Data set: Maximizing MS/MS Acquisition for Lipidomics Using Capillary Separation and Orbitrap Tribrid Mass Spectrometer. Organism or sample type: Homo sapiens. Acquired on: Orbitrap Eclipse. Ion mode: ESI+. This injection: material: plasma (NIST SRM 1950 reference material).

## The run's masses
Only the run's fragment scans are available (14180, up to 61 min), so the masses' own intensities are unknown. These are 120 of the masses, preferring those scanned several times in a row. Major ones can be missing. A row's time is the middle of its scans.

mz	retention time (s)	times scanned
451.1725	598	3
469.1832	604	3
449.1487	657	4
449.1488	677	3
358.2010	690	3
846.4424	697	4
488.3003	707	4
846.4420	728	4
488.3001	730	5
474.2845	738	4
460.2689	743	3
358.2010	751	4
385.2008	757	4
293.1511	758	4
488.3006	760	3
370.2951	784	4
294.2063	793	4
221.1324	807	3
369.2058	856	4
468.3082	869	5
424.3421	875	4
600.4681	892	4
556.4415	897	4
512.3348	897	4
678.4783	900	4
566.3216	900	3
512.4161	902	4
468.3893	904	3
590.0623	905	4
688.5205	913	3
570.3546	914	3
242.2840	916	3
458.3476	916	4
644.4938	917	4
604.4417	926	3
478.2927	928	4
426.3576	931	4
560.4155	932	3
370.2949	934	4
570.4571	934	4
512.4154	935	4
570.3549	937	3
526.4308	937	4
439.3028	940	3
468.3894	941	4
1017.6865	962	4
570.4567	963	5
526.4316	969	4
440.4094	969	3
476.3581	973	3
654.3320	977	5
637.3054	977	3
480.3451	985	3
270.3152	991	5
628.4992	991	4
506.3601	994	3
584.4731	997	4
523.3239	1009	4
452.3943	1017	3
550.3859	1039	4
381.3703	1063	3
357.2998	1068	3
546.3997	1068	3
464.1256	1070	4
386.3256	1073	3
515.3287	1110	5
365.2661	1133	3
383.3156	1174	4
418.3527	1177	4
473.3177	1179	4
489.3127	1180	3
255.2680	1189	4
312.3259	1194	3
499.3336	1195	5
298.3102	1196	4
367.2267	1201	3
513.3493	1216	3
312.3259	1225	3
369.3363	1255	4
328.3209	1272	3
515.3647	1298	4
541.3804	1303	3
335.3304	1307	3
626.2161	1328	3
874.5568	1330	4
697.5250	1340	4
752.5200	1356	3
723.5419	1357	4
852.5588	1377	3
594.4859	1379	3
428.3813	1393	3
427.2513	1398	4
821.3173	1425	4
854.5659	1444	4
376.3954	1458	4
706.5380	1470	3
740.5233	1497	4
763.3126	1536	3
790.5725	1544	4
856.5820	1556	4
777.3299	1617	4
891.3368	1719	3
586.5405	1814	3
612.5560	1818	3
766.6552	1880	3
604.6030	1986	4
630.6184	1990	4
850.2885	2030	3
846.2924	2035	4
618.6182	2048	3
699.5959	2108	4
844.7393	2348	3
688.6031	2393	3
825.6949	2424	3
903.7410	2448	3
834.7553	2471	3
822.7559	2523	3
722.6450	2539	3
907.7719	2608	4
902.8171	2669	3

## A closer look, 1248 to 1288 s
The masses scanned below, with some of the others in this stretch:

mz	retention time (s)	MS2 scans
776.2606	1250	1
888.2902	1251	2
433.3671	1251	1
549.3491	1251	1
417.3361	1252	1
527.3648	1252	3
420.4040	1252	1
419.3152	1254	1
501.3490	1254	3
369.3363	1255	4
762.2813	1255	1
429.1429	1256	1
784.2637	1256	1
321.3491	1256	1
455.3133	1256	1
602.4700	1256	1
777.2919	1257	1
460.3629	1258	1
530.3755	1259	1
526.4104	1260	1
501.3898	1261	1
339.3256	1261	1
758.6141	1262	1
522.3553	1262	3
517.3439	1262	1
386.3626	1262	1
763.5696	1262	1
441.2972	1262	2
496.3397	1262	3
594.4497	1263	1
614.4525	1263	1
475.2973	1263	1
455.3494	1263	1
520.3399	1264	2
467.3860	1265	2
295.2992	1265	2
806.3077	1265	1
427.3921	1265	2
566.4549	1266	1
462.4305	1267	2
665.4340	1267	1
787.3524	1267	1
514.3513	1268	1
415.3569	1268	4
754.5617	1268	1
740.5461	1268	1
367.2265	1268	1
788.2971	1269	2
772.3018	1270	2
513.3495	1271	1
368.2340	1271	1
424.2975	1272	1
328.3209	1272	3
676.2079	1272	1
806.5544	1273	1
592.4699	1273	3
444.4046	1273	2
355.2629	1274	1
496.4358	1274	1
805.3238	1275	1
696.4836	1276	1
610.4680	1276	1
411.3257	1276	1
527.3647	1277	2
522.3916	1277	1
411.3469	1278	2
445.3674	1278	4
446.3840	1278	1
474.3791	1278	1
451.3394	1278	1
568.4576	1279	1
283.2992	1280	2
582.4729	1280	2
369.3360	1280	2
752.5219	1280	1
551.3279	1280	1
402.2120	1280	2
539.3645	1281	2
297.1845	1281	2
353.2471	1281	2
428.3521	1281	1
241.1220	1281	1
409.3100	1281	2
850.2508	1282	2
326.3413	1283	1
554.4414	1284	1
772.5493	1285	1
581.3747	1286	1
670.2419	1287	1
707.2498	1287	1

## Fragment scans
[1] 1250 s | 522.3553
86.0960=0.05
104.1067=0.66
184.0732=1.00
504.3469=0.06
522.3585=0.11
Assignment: lysophosphatidylcholine; LPC 18:1; C26H52NO7P; [M+H]+.
Peak formulas, by exact mass:
86.0960 C5H12N+
104.1067 C5H14NO+
184.0732 C5H15NO4P+
522.3585 C26H53NO7P+ precursor

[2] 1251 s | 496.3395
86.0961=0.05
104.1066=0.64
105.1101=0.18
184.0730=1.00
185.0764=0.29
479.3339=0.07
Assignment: Fragments are those of a lysophosphatidylcholine. Mass fits LPC 16:0, C24H50NO7P, as [M+H]+.
Peak formulas, by exact mass:
86.0961 C5H12N+
104.1066 C5H14NO+
184.0730 C5H15NO4P+

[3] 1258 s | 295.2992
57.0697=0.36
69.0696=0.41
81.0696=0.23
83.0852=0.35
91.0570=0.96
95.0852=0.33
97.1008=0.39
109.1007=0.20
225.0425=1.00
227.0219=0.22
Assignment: C20H39O+; most likely C20H38O as [M+H]+. No structure assigned. Confidence 0.73.
Peak formulas, by exact mass:
57.0697 C4H9+
69.0696 C5H9+
81.0696 C6H9+
83.0852 C6H11+
95.0852 C7H11+
97.1008 C7H13+
109.1007 C8H13+

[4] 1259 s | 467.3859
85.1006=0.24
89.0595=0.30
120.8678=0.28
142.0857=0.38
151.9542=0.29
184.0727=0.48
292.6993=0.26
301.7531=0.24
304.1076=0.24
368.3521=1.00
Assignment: Fragments with one fitting formula: 142.0857 C7H12NO2+, 89.0595 C4H9O2+, 85.1006 C6H13+.

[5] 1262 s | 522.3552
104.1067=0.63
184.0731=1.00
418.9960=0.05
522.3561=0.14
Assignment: Fragments are those of a lysophosphatidylcholine. Mass fits LPC 18:1, C26H52NO7P, as [M+H]+. The chain is known only by its carbons and double bonds.
Peak formulas, by exact mass:
104.1067 C5H14NO+
184.0731 C5H15NO4P+
522.3561 C26H53NO7P+ precursor

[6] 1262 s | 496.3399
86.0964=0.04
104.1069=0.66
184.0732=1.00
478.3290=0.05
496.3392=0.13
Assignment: Fragments are those of a lysophosphatidylcholine. Mass fits LPC 16:0, C24H50NO7P, as [M+H]+.
Peak formulas, by exact mass:
86.0964 C5H12N+
104.1069 C5H14NO+
184.0732 C5H15NO4P+
478.3290 C24H49NO6P+ (loss of H2O)
496.3392 C24H51NO7P+ precursor

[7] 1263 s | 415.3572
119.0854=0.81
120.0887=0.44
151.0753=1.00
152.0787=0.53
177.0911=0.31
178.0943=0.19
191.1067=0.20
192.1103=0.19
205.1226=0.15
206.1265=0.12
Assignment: Ion formula C28H47O2+; adduct and structure open. Confidence 0.94.
Peak formulas, by exact mass:
119.0854 C9H11+
151.0753 C9H11O2+
177.0911 C11H13O2+
191.1067 C12H15O2+
205.1226 C13H17O2+
Chance of each structure for C28H46O2 [M+H]+:
CC(C)=CCCC(C)CCCC(C)CCCC1(C)CCc2cc(O)c(C)c(C)c2O1 (0.23)
CC(=CCCC1(C)CCc2c(C)c(O)cc(C)c2O1)CCCC(C)CCCC(C)C (0.16)
CC(=CCC1=C(C)C(=O)C=C(C)C1=O)CCCC(C)CCCC(C)CCCC(C)C (0.03)
none of these (0.58)

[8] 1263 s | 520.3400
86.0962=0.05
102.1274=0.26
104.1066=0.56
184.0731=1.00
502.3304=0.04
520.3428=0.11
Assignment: Fragments are those of a lysophosphatidylcholine. Mass fits LPC 18:2, C26H50NO7P, as [M+H]+. Double-bond position and branching are not determined.
Peak formulas, by exact mass:
86.0962 C5H12N+
102.1274 C6H16N+
104.1066 C5H14NO+
184.0731 C5H15NO4P+
520.3428 C26H51NO7P+ precursor

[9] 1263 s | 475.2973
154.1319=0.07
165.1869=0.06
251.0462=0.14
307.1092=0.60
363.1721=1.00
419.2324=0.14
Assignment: C28H44O4P+; most likely C28H43O4P as [M+H]+. No structure assigned. Confidence 0.99.
Peak formulas, by exact mass:
251.0462 C12H12O4P+
307.1092 C16H20O4P+
363.1721 C20H28O4P+
419.2324 C24H36O4P+ (loss of C4H8)
Chance of each structure for C28H43O4P [M+H]+:
bis(2,4-ditert-butylphenyl) hydrogen phosphate, CC(C)(C)c1ccc(OP(=O)(O)Oc2ccc(C(C)(C)C)cc2C(C)(C)C)c(C(C)(C)C)c1 (0.36)
none of these (0.64)

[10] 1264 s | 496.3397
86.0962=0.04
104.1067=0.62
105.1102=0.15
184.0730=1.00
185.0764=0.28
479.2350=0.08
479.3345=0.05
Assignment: LPC 16:0, C24H50NO7P, [M+H]+; lysophosphatidylcholine by its class-specific fragments. Branching and the place of the chain on the backbone are not determined.
Peak formulas, by exact mass:
86.0962 C5H12N+
104.1067 C5H14NO+
184.0730 C5H15NO4P+

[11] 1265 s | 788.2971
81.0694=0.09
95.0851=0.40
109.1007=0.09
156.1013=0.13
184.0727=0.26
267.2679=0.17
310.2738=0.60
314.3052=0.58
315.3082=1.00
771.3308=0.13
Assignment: Fragments with one fitting formula: 156.1013 C8H14NO2+, 109.1007 C8H13+, 95.0851 C7H11+, 81.0694 C6H9+.

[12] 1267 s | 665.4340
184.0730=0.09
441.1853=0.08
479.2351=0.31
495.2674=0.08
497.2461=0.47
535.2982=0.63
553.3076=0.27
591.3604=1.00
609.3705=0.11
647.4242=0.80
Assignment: Precursor loses C4H8 to 609.3705. Formula candidates: C48H57O2+ 0.76. The first would be C48H56O2 as [M+H]+. Assuming C48H57O2+: assigned product ions: 647.4242 C48H55O+, 609.3705 C44H49O2+, 591.3604 C44H47O+, 553.3076 C40H41O2+, 535.2982 C40H39O+, 497.2461 C36H33O2+, 495.2674 C37H35O+, 479.2351 C36H31O+, 441.1853 C32H25O2+.

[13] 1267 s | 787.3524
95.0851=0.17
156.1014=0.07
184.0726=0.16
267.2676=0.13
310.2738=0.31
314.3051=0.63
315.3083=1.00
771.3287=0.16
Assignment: Fragments with one fitting formula: 156.1014 C8H14NO2+, 95.0851 C7H11+.

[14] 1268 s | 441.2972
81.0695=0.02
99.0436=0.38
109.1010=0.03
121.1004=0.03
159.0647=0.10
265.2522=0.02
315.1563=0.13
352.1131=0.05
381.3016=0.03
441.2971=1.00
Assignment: Formula candidates: C21H46O7P+ 0.62; C26H42NaO4+ 0.20. The first would be C21H45O7P as [M+H]+. Assuming C21H46O7P+: fragment formulas: 315.1563 C12H28O7P+, 265.2522 C18H33O+, 159.0647 C7H11O4+, 121.1004 C9H13+, 109.1010 C8H13+, 99.0436 C5H7O2+, 81.0695 C6H9+.

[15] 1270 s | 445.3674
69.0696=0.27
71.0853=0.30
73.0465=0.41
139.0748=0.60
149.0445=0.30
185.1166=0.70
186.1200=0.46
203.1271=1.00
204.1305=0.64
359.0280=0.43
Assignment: Fragments with one fitting formula: 71.0853 C5H11+, 69.0696 C5H9+.

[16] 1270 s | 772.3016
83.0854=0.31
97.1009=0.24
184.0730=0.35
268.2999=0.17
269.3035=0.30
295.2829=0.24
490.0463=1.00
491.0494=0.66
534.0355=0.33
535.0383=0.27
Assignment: Fragments with one fitting formula: 97.1009 C7H13+, 83.0854 C6H11+.

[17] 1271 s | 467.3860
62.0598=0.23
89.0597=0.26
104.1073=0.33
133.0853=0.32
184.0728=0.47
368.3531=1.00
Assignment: Fragments with one fitting formula: 133.0853 C6H13O3+, 104.1073 C5H14NO+, 89.0597 C4H9O2+, 62.0598 C2H8NO+.

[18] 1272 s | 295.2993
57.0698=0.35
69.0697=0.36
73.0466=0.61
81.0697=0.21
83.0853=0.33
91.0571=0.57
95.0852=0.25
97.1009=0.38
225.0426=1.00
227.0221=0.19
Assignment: C20H39O+; most likely C20H38O as [M+H]+. No structure assigned. Confidence 0.74.
Peak formulas, by exact mass:
57.0698 C4H9+
69.0697 C5H9+
81.0697 C6H9+
83.0853 C6H11+
95.0852 C7H11+
97.1009 C7H13+

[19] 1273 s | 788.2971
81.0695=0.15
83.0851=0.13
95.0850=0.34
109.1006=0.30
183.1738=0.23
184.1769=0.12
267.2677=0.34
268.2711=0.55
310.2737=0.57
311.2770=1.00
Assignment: Fragments with one fitting formula: 109.1006 C8H13+, 95.0850 C7H11+, 83.0851 C6H11+, 81.0695 C6H9+.

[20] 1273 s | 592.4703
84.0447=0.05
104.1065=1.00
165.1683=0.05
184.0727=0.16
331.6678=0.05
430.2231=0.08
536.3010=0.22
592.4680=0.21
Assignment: Probably LPC O-24:1, C32H66NO6P, as [M+H]+. Confidence 0.80.
Peak formulas, by exact mass:
84.0447 C4H6NO+
104.1065 C5H14NO+
184.0727 C5H15NO4P+
592.4680 C32H67NO6P+ precursor

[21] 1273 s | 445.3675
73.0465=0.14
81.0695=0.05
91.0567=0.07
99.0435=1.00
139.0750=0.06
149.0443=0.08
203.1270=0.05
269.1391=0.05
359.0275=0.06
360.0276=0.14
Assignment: Best ion formula, uncertain: C29H49O3+. Confidence 0.50.
Peak formulas, by exact mass:
81.0695 C6H9+
99.0435 C5H7O2+
139.0750 C8H11O2+

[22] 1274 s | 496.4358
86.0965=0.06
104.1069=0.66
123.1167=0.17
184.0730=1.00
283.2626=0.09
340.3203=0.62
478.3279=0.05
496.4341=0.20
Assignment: Fragments with one fitting formula: 123.1167 C9H15+, 104.1069 C5H14NO+, 86.0965 C5H12N+.

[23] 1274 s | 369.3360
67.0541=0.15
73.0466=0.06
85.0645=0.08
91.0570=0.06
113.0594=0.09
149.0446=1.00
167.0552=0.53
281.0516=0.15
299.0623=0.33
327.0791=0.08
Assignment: Fragments with one fitting formula: 113.0594 C6H9O2+, 85.0645 C5H9O+, 67.0541 C5H7+.

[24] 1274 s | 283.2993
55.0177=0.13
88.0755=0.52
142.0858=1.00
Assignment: Fragments with one fitting formula: 55.0177 C3H3O+.

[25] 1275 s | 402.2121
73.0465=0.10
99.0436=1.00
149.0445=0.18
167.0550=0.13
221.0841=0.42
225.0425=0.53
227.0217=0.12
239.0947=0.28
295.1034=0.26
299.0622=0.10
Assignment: Reads as siloxane background ion. Confidence 0.95.

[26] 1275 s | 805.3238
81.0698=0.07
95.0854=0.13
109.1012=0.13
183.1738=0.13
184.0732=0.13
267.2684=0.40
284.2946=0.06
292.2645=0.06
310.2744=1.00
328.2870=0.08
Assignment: Fragments with one fitting formula: 109.1012 C8H13+, 95.0854 C7H11+, 81.0698 C6H9+.

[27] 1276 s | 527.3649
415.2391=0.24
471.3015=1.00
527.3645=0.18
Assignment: C33H52O3P+; most likely C33H51O3P as [M+H]+. No structure assigned. Confidence 0.82. Class: Benzene and substituted derivatives.
Peak formulas, by exact mass:
415.2391 C25H36O3P+
471.3015 C29H44O3P+ (loss of C4H8)
527.3645 C33H52O3P+ precursor
Chance of each structure for C33H51O3P [M+H]+:
CC(C)(C)OP1Oc2c(cc(C(C)(C)C)cc2C(C)(C)C)Cc2cc(C(C)(C)C)cc(C(C)(C)C)c2O1 (0.12)
CCCCOP1Oc2c(cc(C(C)(C)C)cc2C(C)(C)C)Cc2cc(C(C)(C)C)cc(C(C)(C)C)c2O1 (in silico) (0.10)
CC(C)COP1Oc2c(cc(C(C)(C)C)cc2C(C)(C)C)Cc2cc(C(C)(C)C)cc(C(C)(C)C)c2O1 (0.07)
CCC(C)OP1Oc2c(cc(C(C)(C)C)cc2C(C)(C)C)Cc2cc(C(C)(C)C)cc(C(C)(C)C)c2O1 (0.04)
none of these (0.67)

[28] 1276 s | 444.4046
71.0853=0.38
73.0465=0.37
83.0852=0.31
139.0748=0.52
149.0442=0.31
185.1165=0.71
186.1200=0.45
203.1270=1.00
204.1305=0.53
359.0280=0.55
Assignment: Best ion formula, uncertain: C26H54NO4+. Confidence 0.66.
Peak formulas, by exact mass:
71.0853 C5H11+
83.0852 C6H11+
139.0748 C8H11O2+
185.1165 C10H17O3+
203.1270 C10H19O4+
Chance of each structure for C26H50O4 [M+NH4]+:
Dioctyl sebacate, CCCCCCCCOC(=O)CCCCCCCCC(=O)OCCCCCCCC (0.25)
FAHFA 4:0/22:0, CCCCCCCCCCCCCC(CCCCCCCC(=O)O)OC(=O)CCC (0.05)
bis (2ethylhexyl) sebacate, CCCCC(CC)COC(=O)CCCCCCCCC(=O)OCC(CC)CCCC (0.05)
10-hexadecan-8-yloxy-10-oxodecanoic acid, CCCCCCCCC(CCCCCCC)OC(=O)CCCCCCCCC(=O)O (0.04)
none of these (0.61)

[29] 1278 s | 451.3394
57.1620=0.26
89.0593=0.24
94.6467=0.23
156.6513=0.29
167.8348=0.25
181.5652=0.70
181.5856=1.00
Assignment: Ion formula C25H48NaO5+; adduct and structure open. Another ion of the same compound would help confirm this. Some main peaks are unassigned, so the spectrum may be mixed.

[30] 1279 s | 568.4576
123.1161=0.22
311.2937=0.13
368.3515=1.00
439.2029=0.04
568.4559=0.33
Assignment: C33H62NO6+; most likely C33H61NO6 as [M+H]+. No structure assigned. Confidence 0.82.
Peak formulas, by exact mass:
123.1161 C9H15+
311.2937 C20H39O2+
368.3515 C23H46NO2+
568.4559 C33H62NO6+ precursor
Chance of each structure for C33H61NO6 [M+H]+:
CCCCCCCCCCCCCCCCCC(=O)OCCN1C(C)(C)CC(OC(=O)CCC(=O)O)CC1(C)C (in silico) (0.21)
none of these (0.79)

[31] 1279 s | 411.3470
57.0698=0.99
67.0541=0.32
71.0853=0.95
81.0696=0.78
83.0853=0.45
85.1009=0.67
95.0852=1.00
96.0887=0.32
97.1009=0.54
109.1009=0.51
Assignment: Best ion formula, uncertain: C25H47O4+.
Peak formulas, by exact mass:
57.0698 C4H9+
67.0541 C5H7+
71.0853 C5H11+
81.0696 C6H9+
83.0853 C6H11+
85.1009 C6H13+
95.0852 C7H11+
97.1009 C7H13+
109.1009 C8H13+

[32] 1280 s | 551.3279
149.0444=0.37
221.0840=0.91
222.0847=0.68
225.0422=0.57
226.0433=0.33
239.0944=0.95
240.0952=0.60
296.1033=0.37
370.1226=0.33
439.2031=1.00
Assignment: Not annotated.

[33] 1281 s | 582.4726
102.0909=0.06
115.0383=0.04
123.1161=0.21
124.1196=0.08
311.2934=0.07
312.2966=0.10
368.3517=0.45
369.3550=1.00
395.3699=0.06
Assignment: Ion formula C34H64NO6+; adduct and structure open. This scan alone may not settle the call.

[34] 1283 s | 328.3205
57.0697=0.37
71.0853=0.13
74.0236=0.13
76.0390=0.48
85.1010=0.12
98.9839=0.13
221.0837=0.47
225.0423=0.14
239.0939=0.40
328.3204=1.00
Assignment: C20H42NO2+; most likely C20H41NO2 as [M+H]+. No structure assigned. Confidence 0.93. Class: Carboxylic acids and derivatives.
Peak formulas, by exact mass:
57.0697 C4H9+
71.0853 C5H11+
74.0236 C2H4NO2+
76.0390 C2H6NO2+
85.1010 C6H13+
328.3204 C20H42NO2+ precursor

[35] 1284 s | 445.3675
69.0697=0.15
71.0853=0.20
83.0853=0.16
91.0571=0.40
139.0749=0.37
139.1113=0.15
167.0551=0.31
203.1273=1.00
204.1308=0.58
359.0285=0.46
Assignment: Fragments with one fitting formula: 139.1113 C9H15O+, 83.0853 C6H11+, 71.0853 C5H11+, 69.0697 C5H9+.

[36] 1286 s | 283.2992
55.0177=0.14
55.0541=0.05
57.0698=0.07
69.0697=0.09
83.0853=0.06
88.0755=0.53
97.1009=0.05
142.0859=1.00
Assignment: Fragments with one fitting formula: 83.0853 C6H11+, 69.0697 C5H9+, 57.0698 C4H9+, 55.0541 C4H7+, 55.0177 C3H3O+.

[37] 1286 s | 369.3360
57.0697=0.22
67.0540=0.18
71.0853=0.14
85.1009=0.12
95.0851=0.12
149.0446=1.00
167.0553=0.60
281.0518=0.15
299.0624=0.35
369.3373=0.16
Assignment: Fragments with one fitting formula: 95.0851 C7H11+, 85.1009 C6H13+, 71.0853 C5H11+, 67.0540 C5H7+, 57.0697 C4H9+.

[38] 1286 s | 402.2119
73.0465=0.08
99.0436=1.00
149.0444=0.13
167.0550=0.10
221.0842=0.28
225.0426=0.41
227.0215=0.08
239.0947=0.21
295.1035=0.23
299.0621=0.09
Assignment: Reads as siloxane background ion. Confidence 0.95.

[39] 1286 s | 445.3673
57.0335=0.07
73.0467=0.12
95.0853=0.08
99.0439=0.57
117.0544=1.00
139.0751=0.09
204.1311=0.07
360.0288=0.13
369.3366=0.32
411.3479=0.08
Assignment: Best ion formula, uncertain: C29H49O3+. Confidence 0.50.
Peak formulas, by exact mass:
57.0335 C3H5O+
95.0853 C7H11+
99.0439 C5H7O2+
117.0544 C5H9O3+
139.0751 C8H11O2+
369.3366 C23H45O3+ (loss of C6H4)

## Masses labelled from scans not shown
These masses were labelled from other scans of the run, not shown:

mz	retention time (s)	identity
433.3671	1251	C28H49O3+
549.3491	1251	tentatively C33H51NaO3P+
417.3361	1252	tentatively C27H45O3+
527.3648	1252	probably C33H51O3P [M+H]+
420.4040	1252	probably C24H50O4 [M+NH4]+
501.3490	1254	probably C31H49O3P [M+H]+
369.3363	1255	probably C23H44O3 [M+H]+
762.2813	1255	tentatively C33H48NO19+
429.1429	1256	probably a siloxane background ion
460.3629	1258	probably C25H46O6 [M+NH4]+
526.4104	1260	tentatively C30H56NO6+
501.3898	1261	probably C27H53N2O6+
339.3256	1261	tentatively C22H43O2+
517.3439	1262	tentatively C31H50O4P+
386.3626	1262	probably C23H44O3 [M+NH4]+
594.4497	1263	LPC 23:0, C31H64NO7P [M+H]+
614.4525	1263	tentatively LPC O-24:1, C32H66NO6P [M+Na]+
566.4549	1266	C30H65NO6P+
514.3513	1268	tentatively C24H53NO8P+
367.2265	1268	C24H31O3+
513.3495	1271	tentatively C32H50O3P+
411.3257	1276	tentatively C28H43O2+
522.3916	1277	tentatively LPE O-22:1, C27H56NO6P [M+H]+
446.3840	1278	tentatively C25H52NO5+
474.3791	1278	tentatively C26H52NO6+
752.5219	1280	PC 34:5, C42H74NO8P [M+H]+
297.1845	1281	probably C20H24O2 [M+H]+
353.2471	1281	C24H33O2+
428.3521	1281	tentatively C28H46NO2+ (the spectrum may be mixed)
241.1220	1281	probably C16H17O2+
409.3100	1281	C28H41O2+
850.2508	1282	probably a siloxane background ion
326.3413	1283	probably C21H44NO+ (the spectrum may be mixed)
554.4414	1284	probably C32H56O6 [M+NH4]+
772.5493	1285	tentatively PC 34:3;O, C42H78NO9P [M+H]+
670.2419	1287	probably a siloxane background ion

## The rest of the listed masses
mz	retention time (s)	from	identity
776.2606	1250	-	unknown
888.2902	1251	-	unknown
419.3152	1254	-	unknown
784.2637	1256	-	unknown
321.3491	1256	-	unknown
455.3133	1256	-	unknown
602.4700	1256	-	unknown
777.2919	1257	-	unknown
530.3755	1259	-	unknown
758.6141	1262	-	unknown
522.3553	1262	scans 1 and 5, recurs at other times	LPC 18:1, C26H52NO7P [M+H]+ (perhaps background, or a peak's tail)
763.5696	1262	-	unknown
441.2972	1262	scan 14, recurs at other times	unknown (perhaps background, or a peak's tail)
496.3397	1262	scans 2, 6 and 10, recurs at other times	LPC 16:0, C24H50NO7P [M+H]+ (perhaps background, or a peak's tail)
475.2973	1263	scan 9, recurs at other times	probably C28H43O4P [M+H]+ (perhaps background, or a peak's tail)
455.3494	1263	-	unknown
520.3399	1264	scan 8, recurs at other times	LPC 18:2, C26H50NO7P [M+H]+ (perhaps background, or a peak's tail)
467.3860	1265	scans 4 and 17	unknown
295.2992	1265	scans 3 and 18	probably C20H38O [M+H]+
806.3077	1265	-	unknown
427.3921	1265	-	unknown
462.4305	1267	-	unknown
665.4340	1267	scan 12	unknown
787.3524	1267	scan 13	unknown
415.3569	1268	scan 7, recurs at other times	C28H47O2+ (perhaps background, or a peak's tail)
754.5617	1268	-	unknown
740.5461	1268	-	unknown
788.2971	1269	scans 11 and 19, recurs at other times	unknown (perhaps background, or a peak's tail)
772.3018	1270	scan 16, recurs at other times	unknown (perhaps background, or a peak's tail)
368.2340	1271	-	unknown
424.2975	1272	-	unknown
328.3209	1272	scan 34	probably C20H41NO2 [M+H]+
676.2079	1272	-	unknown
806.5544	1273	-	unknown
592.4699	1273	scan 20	likely LPC O-24:1, C32H66NO6P [M+H]+
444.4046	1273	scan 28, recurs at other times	tentatively C26H54NO4+ (perhaps background, or a peak's tail)
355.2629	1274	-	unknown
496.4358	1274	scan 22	unknown
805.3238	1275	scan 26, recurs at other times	unknown (perhaps background, or a peak's tail)
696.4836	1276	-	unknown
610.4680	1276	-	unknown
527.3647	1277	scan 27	probably C33H51O3P [M+H]+
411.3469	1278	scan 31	tentatively C25H47O4+
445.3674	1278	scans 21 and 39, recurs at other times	tentatively C29H49O3+ (perhaps background, or a peak's tail)
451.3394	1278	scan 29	probably C25H48NaO5+ (the spectrum may be mixed)
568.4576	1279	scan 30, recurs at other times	probably C33H61NO6 [M+H]+ (perhaps background, or a peak's tail)
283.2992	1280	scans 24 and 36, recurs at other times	unknown (perhaps background, or a peak's tail)
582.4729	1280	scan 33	probably C34H64NO6+
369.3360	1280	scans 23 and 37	unknown
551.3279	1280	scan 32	unknown
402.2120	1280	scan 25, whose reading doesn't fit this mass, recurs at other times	unknown (perhaps background, or a peak's tail)
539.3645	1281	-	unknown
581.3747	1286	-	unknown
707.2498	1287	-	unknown